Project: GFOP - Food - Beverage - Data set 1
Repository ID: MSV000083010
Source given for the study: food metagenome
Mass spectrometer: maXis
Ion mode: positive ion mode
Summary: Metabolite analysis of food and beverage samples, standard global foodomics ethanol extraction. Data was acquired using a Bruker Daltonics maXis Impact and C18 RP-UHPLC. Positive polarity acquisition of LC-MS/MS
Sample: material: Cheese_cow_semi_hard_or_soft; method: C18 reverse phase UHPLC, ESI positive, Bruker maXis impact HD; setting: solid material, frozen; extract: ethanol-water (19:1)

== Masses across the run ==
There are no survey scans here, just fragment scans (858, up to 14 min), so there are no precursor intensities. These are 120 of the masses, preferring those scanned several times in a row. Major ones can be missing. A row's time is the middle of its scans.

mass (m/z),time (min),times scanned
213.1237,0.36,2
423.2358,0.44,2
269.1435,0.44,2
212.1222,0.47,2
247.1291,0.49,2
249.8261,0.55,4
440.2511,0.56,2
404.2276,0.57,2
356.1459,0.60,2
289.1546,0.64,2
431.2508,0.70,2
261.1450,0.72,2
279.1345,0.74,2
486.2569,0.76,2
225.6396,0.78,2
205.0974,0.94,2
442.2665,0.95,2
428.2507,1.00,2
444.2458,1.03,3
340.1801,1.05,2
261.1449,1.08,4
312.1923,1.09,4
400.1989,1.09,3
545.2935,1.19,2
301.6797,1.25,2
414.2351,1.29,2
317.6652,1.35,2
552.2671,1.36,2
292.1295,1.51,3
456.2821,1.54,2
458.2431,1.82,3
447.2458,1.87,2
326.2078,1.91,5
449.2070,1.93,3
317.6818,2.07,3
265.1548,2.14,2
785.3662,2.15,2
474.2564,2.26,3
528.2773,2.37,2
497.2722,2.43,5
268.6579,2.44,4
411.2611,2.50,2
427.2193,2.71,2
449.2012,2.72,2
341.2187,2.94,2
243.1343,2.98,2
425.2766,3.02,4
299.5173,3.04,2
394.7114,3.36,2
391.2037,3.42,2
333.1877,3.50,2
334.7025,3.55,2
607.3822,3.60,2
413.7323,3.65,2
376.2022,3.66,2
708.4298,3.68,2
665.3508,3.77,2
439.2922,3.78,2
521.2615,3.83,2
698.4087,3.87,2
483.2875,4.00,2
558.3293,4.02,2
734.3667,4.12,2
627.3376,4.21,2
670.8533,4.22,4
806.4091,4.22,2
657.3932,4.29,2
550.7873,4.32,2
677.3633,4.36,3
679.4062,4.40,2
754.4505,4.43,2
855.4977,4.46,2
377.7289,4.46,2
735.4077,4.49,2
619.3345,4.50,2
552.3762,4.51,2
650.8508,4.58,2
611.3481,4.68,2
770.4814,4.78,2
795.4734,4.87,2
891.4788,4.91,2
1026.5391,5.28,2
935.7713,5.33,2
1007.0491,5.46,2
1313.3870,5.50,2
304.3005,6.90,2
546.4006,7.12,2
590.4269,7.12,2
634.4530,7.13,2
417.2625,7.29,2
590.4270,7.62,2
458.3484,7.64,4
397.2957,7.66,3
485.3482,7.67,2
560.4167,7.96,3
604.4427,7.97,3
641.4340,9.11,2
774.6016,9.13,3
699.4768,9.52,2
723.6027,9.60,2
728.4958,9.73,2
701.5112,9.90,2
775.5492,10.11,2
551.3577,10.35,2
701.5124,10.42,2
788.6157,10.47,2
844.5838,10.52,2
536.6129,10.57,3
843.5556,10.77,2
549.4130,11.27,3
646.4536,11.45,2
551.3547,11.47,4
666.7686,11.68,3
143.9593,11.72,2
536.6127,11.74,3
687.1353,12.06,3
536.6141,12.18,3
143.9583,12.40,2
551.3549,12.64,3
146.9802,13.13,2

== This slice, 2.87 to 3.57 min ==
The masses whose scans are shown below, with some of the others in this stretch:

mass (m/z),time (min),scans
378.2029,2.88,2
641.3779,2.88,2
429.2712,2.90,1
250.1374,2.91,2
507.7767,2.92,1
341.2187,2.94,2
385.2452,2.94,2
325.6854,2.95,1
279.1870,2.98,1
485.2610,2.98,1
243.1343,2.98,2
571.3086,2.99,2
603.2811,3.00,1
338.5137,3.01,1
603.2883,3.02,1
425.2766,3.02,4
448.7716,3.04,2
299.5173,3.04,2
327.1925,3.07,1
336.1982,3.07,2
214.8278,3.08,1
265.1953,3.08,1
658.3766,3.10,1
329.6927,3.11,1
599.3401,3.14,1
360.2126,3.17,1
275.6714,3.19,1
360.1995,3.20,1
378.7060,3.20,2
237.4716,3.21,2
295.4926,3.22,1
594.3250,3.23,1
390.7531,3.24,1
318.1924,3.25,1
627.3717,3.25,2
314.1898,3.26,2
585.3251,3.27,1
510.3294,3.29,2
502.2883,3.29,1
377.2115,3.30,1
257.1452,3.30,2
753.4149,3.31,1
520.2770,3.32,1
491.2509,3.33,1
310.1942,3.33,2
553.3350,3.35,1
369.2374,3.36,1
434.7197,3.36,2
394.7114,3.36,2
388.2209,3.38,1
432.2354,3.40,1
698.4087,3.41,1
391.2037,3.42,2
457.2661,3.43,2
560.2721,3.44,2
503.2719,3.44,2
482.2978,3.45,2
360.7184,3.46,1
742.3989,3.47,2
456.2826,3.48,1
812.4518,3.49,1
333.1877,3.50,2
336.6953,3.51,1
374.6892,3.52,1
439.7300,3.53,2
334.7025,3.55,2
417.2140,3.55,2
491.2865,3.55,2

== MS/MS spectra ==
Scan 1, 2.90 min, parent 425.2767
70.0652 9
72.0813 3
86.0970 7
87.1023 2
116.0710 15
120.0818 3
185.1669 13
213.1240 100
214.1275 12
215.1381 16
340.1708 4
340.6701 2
Ion C21H37N4O5+, likely [M+H]+ of C21H36N4O5; structure open. Class: Polypeptides.
Fragment ions: 70.0652: C4H8N+; 86.0970: C5H12N+; 116.0710: C5H10NO2+; 213.1240: C10H17N2O3+; 215.1381: C10H19N2O3+
Candidates for C21H36N4O5 [M+H]+, with the chance of each: CC(C)CC(N)C(=O)NC(C(=O)N1CCCC1C(=O)N1CCCC1C(=O)O)C(C)C 23%; CCC(C)C(N)C(=O)NC(C(=O)N1CCCC1C(=O)N1CCCC1C(=O)O)C(C)C (in silico) 4%; other 73%

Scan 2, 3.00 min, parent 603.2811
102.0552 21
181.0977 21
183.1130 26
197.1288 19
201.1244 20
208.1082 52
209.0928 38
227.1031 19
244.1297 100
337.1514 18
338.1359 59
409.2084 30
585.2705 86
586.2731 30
Losses from the precursor: H2O to 585.2705. Fragments with one fitting formula: 102.0552 C4H8NO2+. No confident formula. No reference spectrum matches.

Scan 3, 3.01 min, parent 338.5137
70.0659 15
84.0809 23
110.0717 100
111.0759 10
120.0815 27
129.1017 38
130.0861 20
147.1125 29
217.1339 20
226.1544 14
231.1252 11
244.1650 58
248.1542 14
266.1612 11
Fragments with one fitting formula: 130.0861 C6H12NO2+, 129.1017 C6H13N2O+, 110.0717 C5H8N3+, 84.0809 C5H10N+. No confident formula. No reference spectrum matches.

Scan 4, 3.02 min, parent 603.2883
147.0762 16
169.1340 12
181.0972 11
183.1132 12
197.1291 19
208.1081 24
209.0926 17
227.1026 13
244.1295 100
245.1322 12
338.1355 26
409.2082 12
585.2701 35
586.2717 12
Fragments with one fitting formula: 169.1340 C9H17N2O+, 147.0762 C5H11N2O3+. No confident formula. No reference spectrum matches.

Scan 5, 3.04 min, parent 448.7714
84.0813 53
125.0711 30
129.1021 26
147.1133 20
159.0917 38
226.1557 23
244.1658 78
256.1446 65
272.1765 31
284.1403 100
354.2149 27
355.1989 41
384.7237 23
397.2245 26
Fragments with one fitting formula: 159.0917 C10H11N2+, 147.1133 C6H15N2O2+, 129.1021 C6H13N2O+, 125.0711 C6H9N2O+. No confident formula. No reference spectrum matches.

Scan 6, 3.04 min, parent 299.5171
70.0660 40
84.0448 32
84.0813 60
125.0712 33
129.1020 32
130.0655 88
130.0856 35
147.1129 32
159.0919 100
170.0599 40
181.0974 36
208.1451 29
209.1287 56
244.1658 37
Fragments with one fitting formula: 84.0813 C5H10N+, 84.0448 C4H6NO+. No confident formula. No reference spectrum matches.

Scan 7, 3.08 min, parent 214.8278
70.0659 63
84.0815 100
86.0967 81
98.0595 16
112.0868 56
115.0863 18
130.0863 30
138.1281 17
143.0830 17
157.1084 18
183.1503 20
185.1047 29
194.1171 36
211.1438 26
No confident formula. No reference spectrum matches.

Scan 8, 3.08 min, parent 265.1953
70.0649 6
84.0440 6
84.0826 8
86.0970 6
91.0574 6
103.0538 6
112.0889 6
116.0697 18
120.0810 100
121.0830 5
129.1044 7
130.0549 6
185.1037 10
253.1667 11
Fragments with one fitting formula: 103.0538 C8H7+. No confident formula. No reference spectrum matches.

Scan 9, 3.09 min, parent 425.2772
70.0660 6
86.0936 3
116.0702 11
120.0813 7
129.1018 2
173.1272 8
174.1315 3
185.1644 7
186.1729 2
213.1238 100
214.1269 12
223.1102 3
Ion C21H37N4O5+, likely [M+H]+ of C21H36N4O5; structure open. Class: Polypeptides.
Fragment ions: 70.0660: C4H8N+; 116.0702: C5H10NO2+; 120.0813: C8H10N+; 185.1644: C10H21N2O+; 213.1238: C10H17N2O3+
Candidates for C21H36N4O5 [M+H]+, with the chance of each: CC(C)CC(N)C(=O)NC(C(=O)N1CCCC1C(=O)N1CCCC1C(=O)O)C(C)C 23%; CCC(C)C(N)C(=O)NC(C(=O)N1CCCC1C(=O)N1CCCC1C(=O)O)C(C)C (in silico) 4%; other 73%

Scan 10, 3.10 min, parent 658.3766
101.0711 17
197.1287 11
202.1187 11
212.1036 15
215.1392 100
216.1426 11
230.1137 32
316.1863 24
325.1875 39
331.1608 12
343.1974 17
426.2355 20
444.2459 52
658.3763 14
Fragments with one fitting formula: 101.0711 C4H9N2O+. No confident formula. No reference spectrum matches.

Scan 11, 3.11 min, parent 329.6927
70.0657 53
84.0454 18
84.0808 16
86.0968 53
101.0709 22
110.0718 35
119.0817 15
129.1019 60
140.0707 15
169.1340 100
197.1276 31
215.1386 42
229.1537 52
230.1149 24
Fragments with one fitting formula: 129.1019 C6H13N2O+, 119.0817 C4H11N2O2+, 110.0718 C5H8N3+, 101.0709 C4H9N2O+, 86.0968 C5H12N+, 84.0808 C5H10N+, 70.0657 C4H8N+. No confident formula. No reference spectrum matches.

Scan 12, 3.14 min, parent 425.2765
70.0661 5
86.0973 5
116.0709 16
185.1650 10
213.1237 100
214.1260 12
Ion C21H37N4O5+, likely [M+H]+ of C21H36N4O5; structure open. Class: Polypeptides.
Fragment ions: 86.0973: C5H12N+; 116.0709: C5H10NO2+; 185.1650: C10H21N2O+; 213.1237: C10H17N2O3+
Candidates for C21H36N4O5 [M+H]+, with the chance of each: CC(C)CC(N)C(=O)NC(C(=O)N1CCCC1C(=O)N1CCCC1C(=O)O)C(C)C 23%; CCC(C)C(N)C(=O)NC(C(=O)N1CCCC1C(=O)N1CCCC1C(=O)O)C(C)C (in silico) 4%; other 73%

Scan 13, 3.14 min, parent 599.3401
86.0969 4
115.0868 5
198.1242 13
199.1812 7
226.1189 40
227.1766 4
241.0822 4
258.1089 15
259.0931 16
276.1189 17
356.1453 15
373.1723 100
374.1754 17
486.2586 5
No confident formula. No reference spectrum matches.

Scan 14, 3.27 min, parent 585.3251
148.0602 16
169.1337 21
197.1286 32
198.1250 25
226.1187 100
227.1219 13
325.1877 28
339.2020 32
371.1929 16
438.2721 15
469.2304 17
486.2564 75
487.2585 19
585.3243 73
[M+H]+ of C26H44N6O9; a weak lead is CC(C)CC(NC(=O)C(CCC(N)=O)NC(=O)C1CCCN1C(=O)C(N)C(C)C)C(=O)NC(CCC(=O)O)C(=O)O or something close to it. Class: Polypeptides.
Fragment ions: 148.0602: C5H10NO4+; 169.1337: C9H17N2O+; 197.1286: C10H17N2O2+; 226.1187: C10H16N3O3+; 325.1877: C15H25N4O4+; 371.1929: C16H27N4O6+; 438.2721: C21H36N5O5+; 486.2564: C21H36N5O8+; 585.3243: C26H45N6O9+ precursor
Candidates for C26H44N6O9 [M+H]+, with the chance of each: CC(C)CC(NC(=O)C(CCC(N)=O)NC(=O)C1CCCN1C(=O)C(N)C(C)C)C(=O)NC(CCC(=O)O)C(=O)O 22%; CCC(C)C(NC(=O)C(CCC(N)=O)NC(=O)C1CCCN1C(=O)C(N)C(C)C)C(=O)NC(CCC(=O)O)C(=O)O (in silico) 4%; other 74%

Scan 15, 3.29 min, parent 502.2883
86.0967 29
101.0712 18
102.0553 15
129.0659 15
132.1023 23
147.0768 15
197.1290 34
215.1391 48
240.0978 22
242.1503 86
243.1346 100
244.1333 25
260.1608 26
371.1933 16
Composition C22H40N5O8+; not identified further.
Fragment ions: 86.0967: C5H12N+; 101.0712: C4H9N2O+; 102.0553: C4H8NO2+; 129.0659: C5H9N2O2+; 132.1023: C6H14NO2+; 147.0768: C5H11N2O3+; 197.1290: C10H17N2O2+; 215.1391: C10H19N2O3+; 240.0978: C10H14N3O4+; 242.1503: C11H20N3O3+; 243.1346: C11H19N2O4+; 244.1333: C15H18NO2+; 260.1608: C11H22N3O4+; 371.1933: C16H27N4O6+

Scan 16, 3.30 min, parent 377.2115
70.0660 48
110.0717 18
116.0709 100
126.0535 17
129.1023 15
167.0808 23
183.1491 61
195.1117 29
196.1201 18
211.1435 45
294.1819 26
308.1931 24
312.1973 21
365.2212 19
Fragments with one fitting formula: 129.1023 C6H13N2O+, 116.0709 C5H10NO2+, 110.0717 C5H8N3+. No confident formula. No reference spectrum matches.

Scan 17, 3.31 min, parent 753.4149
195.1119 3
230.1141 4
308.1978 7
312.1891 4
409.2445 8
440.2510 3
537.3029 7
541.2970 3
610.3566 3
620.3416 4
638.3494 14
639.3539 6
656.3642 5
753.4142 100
Ion C34H57N8O11+, likely [M+H]+ of C34H56N8O11; structure open. Class: Polypeptides.
Fragment ions: 195.1119: C10H15N2O2+; 440.2510: C20H34N5O6+; 541.2970: C24H41N6O8+; 638.3494: C29H48N7O9+; 753.4142: C34H57N8O11+ precursor
Candidates for C34H56N8O11 [M+H]+, with the chance of each: CC(C)CC(NC(=O)C1CCCN1C(=O)C1CCCN1)C(=O)NC(C(=O)NC(CCC(N)=O)C(=O)NC(C(=O)N1CCCC1C(=O)O)C(C)O)C(C)O (in silico) 12%; CCC(C)C(NC(=O)C1CCCN1C(=O)C1CCCN1)C(=O)NC(C(=O)NC(CCC(N)=O)C(=O)NC(C(=O)N1CCCC1C(=O)O)C(C)O)C(C)O (in silico) 3%; other 85%

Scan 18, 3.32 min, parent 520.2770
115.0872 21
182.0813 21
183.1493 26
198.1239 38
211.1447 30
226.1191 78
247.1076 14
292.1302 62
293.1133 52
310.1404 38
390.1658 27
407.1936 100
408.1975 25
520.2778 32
Ion C25H38N5O7+, likely [M+H]+ of C25H37N5O7; structure open.
Fragment ions: 115.0872: C5H11N2O+; 182.0813: C9H12NO3+; 183.1493: C10H19N2O+; 198.1239: C9H16N3O2+; 211.1447: C11H19N2O2+; 226.1191: C10H16N3O3+; 247.1076: C13H15N2O3+; 292.1302: C16H20O5+•; 293.1133: C14H17N2O5+; 310.1404: C14H20N3O5+; 390.1658: C19H24N3O6+; 520.2778: C25H38N5O7+ precursor
Candidates for C25H37N5O7 [M+H]+, with the chance of each: CCC(C)C(N)C(=O)N1CCCC1C(=O)NC(CCC(N)=O)C(=O)NC(Cc1ccc(O)cc1)C(=O)O (in silico) 12%; CC(C)CC(N)C(=O)N1CCCC1C(=O)NC(CCC(N)=O)C(=O)NC(Cc1ccc(O)cc1)C(=O)O (in silico) 4%; other 84%

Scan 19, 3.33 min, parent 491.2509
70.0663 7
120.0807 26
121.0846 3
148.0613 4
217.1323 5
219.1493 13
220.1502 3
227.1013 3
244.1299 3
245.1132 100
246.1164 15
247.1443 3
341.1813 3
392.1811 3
Ion C24H35N4O7+, likely [M+H]+ of C24H34N4O7; structure open.
Fragment ions: 120.0807: C8H10N+; 219.1493: C13H19N2O+; 245.1132: C10H17N2O5+
Candidates for C24H34N4O7 [M+H]+, with the chance of each: CC(C)C(N)C(=O)NC(Cc1ccccc1)C(=O)N1CCCC1C(=O)NC(CCC(=O)O)C(=O)O (in silico) 19%; CC(C)C(NC(=O)C(N)Cc1ccccc1)C(=O)N1CCCC1C(=O)NC(CCC(=O)O)C(=O)O (in silico) 4%; other 77%

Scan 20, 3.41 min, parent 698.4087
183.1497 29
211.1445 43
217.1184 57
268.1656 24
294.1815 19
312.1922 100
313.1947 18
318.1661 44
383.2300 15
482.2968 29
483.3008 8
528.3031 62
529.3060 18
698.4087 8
Ion C32H56N7O10+, likely [M+H]+ of C32H55N7O10; structure open. Class: Polypeptides.
Fragment ions: 183.1497: C10H19N2O+; 211.1445: C11H19N2O2+; 217.1184: C9H17N2O4+; 268.1656: C13H22N3O3+; 294.1815: C15H24N3O3+; 318.1661: C13H24N3O6+; 528.3031: C24H42N5O8+; 698.4087: C32H56N7O10+ precursor

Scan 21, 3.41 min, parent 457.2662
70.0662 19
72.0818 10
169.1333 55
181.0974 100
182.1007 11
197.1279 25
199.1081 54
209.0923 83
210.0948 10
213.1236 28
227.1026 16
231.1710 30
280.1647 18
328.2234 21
Ion C21H37N4O7+, likely [M+H]+ of C21H36N4O7; structure open. Class: Polypeptides.
Fragment ions: 72.0818: C4H10N+; 169.1333: C9H17N2O+; 181.0974: C9H13N2O2+; 197.1279: C10H17N2O2+; 199.1081: C9H15N2O3+; 209.0923: C10H13N2O3+; 213.1236: C10H17N2O3+; 227.1026: C10H15N2O4+; 231.1710: C11H23N2O3+; 280.1647: C14H22N3O3+; 328.2234: C16H30N3O4+
Candidates for C21H36N4O7 [M+H]+, with the chance of each: CC(C)CC(NC(=O)C(NC(=O)C1CCCN1C(=O)C(N)CCC(=O)O)C(C)C)C(=O)O (in silico) 7%; CCC(C)C(NC(=O)C(NC(=O)C1CCCN1C(=O)C(N)CCC(=O)O)C(C)C)C(=O)O (in silico) 4%; other 89%

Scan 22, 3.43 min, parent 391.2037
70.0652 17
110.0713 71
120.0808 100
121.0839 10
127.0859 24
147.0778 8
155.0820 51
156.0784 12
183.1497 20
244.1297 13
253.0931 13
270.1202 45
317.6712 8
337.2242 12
Fragments with one fitting formula: 155.0820 C7H11N2O2+, 120.0808 C8H10N+, 110.0713 C5H8N3+, 70.0652 C4H8N+. No confident formula. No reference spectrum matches.

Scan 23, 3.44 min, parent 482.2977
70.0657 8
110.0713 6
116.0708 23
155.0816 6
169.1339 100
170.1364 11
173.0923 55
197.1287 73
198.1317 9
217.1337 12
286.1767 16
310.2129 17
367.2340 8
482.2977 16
Ion C23H40N5O6+, likely [M+H]+ of C23H39N5O6; structure open. Class: Polypeptides.
Fragment ions: 70.0657: C4H8N+; 110.0713: C5H8N3+; 116.0708: C5H10NO2+; 155.0816: C7H11N2O2+; 169.1339: C9H17N2O+; 173.0923: C7H13N2O3+; 197.1287: C10H17N2O2+; 217.1337: C13H17N2O+; 286.1767: C13H24N3O4+; 310.2129: C16H28N3O3+; 367.2340: C18H31N4O4+; 482.2977: C23H40N5O6+ precursor
Candidates for C23H39N5O6 [M+H]+, with the chance of each: CC(C)CC(NC(=O)C(NC(=O)C1CCCN1)C(C)C)C(=O)NCC(=O)N1CCCC1C(=O)O (in silico) 15%; other 85%

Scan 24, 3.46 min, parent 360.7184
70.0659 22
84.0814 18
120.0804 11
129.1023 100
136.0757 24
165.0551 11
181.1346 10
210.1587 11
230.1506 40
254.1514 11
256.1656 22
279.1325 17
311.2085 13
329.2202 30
Fragments with one fitting formula: 136.0757 C8H10NO+, 129.1023 C6H13N2O+, 120.0804 C8H10N+. No confident formula. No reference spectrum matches.

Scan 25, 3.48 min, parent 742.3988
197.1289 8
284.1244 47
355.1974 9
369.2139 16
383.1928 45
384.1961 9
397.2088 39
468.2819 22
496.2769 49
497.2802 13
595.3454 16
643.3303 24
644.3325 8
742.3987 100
[M+H]+ of C33H55N7O12; a weak lead is CCC(C)C(NC(=O)C(CCC(=O)O)NC(=O)CNC(=O)C1CCCN1C(=O)C(N)C(C)C)C(=O)NC(C(=O)NC(CCC(=O)O)C(=O)O)C(C)C or something close to it.
Fragment ions: 197.1289: C10H17N2O2+; 284.1244: C12H18N3O5+; 369.2139: C17H29N4O5+; 383.1928: C17H27N4O6+; 397.2088: C18H29N4O6+; 468.2819: C22H38N5O6+; 496.2769: C23H38N5O7+; 643.3303: C28H47N6O11+; 742.3987: C33H56N7O12+ precursor

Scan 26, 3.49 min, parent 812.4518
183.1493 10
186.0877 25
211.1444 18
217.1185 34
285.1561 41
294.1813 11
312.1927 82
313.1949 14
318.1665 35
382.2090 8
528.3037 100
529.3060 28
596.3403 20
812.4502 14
Ion C36H62N9O12+, likely [M+H]+ of C36H61N9O12; structure open.
Fragment ions: 183.1493: C10H19N2O+; 186.0877: C7H12N3O3+; 211.1444: C11H19N2O2+; 217.1185: C9H17N2O4+; 294.1813: C15H24N3O3+; 812.4502: C36H62N9O12+ precursor

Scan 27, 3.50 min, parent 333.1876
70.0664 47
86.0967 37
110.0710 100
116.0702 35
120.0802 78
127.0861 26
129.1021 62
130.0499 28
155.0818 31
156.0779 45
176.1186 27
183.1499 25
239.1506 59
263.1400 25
Fragments with one fitting formula: 130.0499 C5H8NO3+, 129.1021 C6H13N2O+, 127.0861 C6H11N2O+, 116.0702 C5H10NO2+, 110.0710 C5H8N3+, 86.0967 C5H12N+. No confident formula. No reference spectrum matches.

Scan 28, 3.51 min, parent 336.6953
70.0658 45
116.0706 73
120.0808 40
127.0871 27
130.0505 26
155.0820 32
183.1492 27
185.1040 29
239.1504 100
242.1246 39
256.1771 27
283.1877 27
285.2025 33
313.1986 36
Fragments with one fitting formula: 127.0871 C6H11N2O+, 120.0808 C8H10N+, 116.0706 C5H10NO2+. No confident formula. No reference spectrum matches.

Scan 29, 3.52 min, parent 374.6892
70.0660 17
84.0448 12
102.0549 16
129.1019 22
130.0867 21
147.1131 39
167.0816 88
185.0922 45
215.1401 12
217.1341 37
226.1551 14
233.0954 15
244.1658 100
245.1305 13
Fragments with one fitting formula: 167.0816 C8H11N2O2+, 147.1131 C6H15N2O2+, 130.0867 C6H12NO2+, 129.1019 C6H13N2O+, 102.0549 C4H8NO2+, 84.0448 C4H6NO+. No confident formula. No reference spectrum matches.

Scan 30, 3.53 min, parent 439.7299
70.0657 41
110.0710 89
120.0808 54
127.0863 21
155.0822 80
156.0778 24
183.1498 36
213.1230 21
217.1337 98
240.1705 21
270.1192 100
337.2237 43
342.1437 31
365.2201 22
Fragments with one fitting formula: 127.0863 C6H11N2O+, 120.0808 C8H10N+, 110.0710 C5H8N3+. No confident formula. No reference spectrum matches.

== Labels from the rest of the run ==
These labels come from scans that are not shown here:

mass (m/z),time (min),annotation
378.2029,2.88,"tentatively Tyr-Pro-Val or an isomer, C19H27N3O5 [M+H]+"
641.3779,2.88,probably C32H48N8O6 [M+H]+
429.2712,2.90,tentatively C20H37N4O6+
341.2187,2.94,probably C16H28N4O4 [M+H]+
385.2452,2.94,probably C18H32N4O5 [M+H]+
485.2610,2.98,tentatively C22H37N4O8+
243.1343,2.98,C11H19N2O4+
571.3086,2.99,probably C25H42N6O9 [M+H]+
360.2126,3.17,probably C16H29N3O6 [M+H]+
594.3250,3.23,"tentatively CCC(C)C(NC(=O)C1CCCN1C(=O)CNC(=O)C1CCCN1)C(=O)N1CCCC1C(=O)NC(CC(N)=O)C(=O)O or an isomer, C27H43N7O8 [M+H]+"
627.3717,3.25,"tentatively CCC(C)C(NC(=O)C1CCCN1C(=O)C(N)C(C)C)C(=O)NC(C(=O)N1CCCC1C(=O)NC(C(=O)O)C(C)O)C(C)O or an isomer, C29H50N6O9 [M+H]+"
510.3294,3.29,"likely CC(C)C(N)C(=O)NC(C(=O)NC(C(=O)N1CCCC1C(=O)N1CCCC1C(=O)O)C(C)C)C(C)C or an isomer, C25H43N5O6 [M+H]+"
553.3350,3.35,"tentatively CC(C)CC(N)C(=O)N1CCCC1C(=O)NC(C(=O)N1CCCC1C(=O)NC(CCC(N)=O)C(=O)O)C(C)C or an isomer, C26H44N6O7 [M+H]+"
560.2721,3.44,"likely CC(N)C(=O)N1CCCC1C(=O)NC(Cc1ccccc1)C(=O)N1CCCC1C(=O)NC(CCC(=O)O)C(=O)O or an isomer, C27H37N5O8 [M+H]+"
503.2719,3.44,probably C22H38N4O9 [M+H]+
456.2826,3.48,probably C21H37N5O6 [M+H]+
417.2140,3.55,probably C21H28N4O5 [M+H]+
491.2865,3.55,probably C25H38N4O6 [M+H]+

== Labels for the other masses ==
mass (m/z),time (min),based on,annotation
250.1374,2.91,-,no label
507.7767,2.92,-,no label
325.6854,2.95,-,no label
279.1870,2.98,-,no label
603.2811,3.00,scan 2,no label
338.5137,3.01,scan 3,no label
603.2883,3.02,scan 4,no label
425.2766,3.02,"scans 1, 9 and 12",probably C21H36N4O5 [M+H]+
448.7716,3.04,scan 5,no label
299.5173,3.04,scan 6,no label
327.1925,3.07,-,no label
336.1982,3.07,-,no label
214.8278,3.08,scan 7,no label
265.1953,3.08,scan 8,no label
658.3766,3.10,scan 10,no label
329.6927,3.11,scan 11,no label
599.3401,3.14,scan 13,no label
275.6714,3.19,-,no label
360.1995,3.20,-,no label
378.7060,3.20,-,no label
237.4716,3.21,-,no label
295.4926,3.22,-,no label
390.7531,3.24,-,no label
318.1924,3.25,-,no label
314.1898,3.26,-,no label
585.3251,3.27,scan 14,"tentatively CC(C)CC(NC(=O)C(CCC(N)=O)NC(=O)C1CCCN1C(=O)C(N)C(C)C)C(=O)NC(CCC(=O)O)C(=O)O or an isomer, C26H44N6O9 [M+H]+"
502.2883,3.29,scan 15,C22H40N5O8+
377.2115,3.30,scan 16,no label
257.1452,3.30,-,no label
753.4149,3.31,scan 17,probably C34H56N8O11 [M+H]+
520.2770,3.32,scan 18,probably C25H37N5O7 [M+H]+
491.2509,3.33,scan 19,probably C24H34N4O7 [M+H]+
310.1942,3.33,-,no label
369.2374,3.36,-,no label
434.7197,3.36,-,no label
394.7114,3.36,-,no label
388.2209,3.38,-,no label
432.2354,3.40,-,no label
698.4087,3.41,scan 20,probably C32H55N7O10 [M+H]+
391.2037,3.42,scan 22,no label
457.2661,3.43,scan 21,probably C21H36N4O7 [M+H]+
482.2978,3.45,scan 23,probably C23H39N5O6 [M+H]+
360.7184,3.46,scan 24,no label
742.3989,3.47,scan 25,"tentatively CCC(C)C(NC(=O)C(CCC(=O)O)NC(=O)CNC(=O)C1CCCN1C(=O)C(N)C(C)C)C(=O)NC(C(=O)NC(CCC(=O)O)C(=O)O)C(C)C or an isomer, C33H55N7O12 [M+H]+"
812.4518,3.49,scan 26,probably C36H61N9O12 [M+H]+
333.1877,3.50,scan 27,no label
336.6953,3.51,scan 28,no label
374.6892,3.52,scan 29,no label
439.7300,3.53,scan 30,no label
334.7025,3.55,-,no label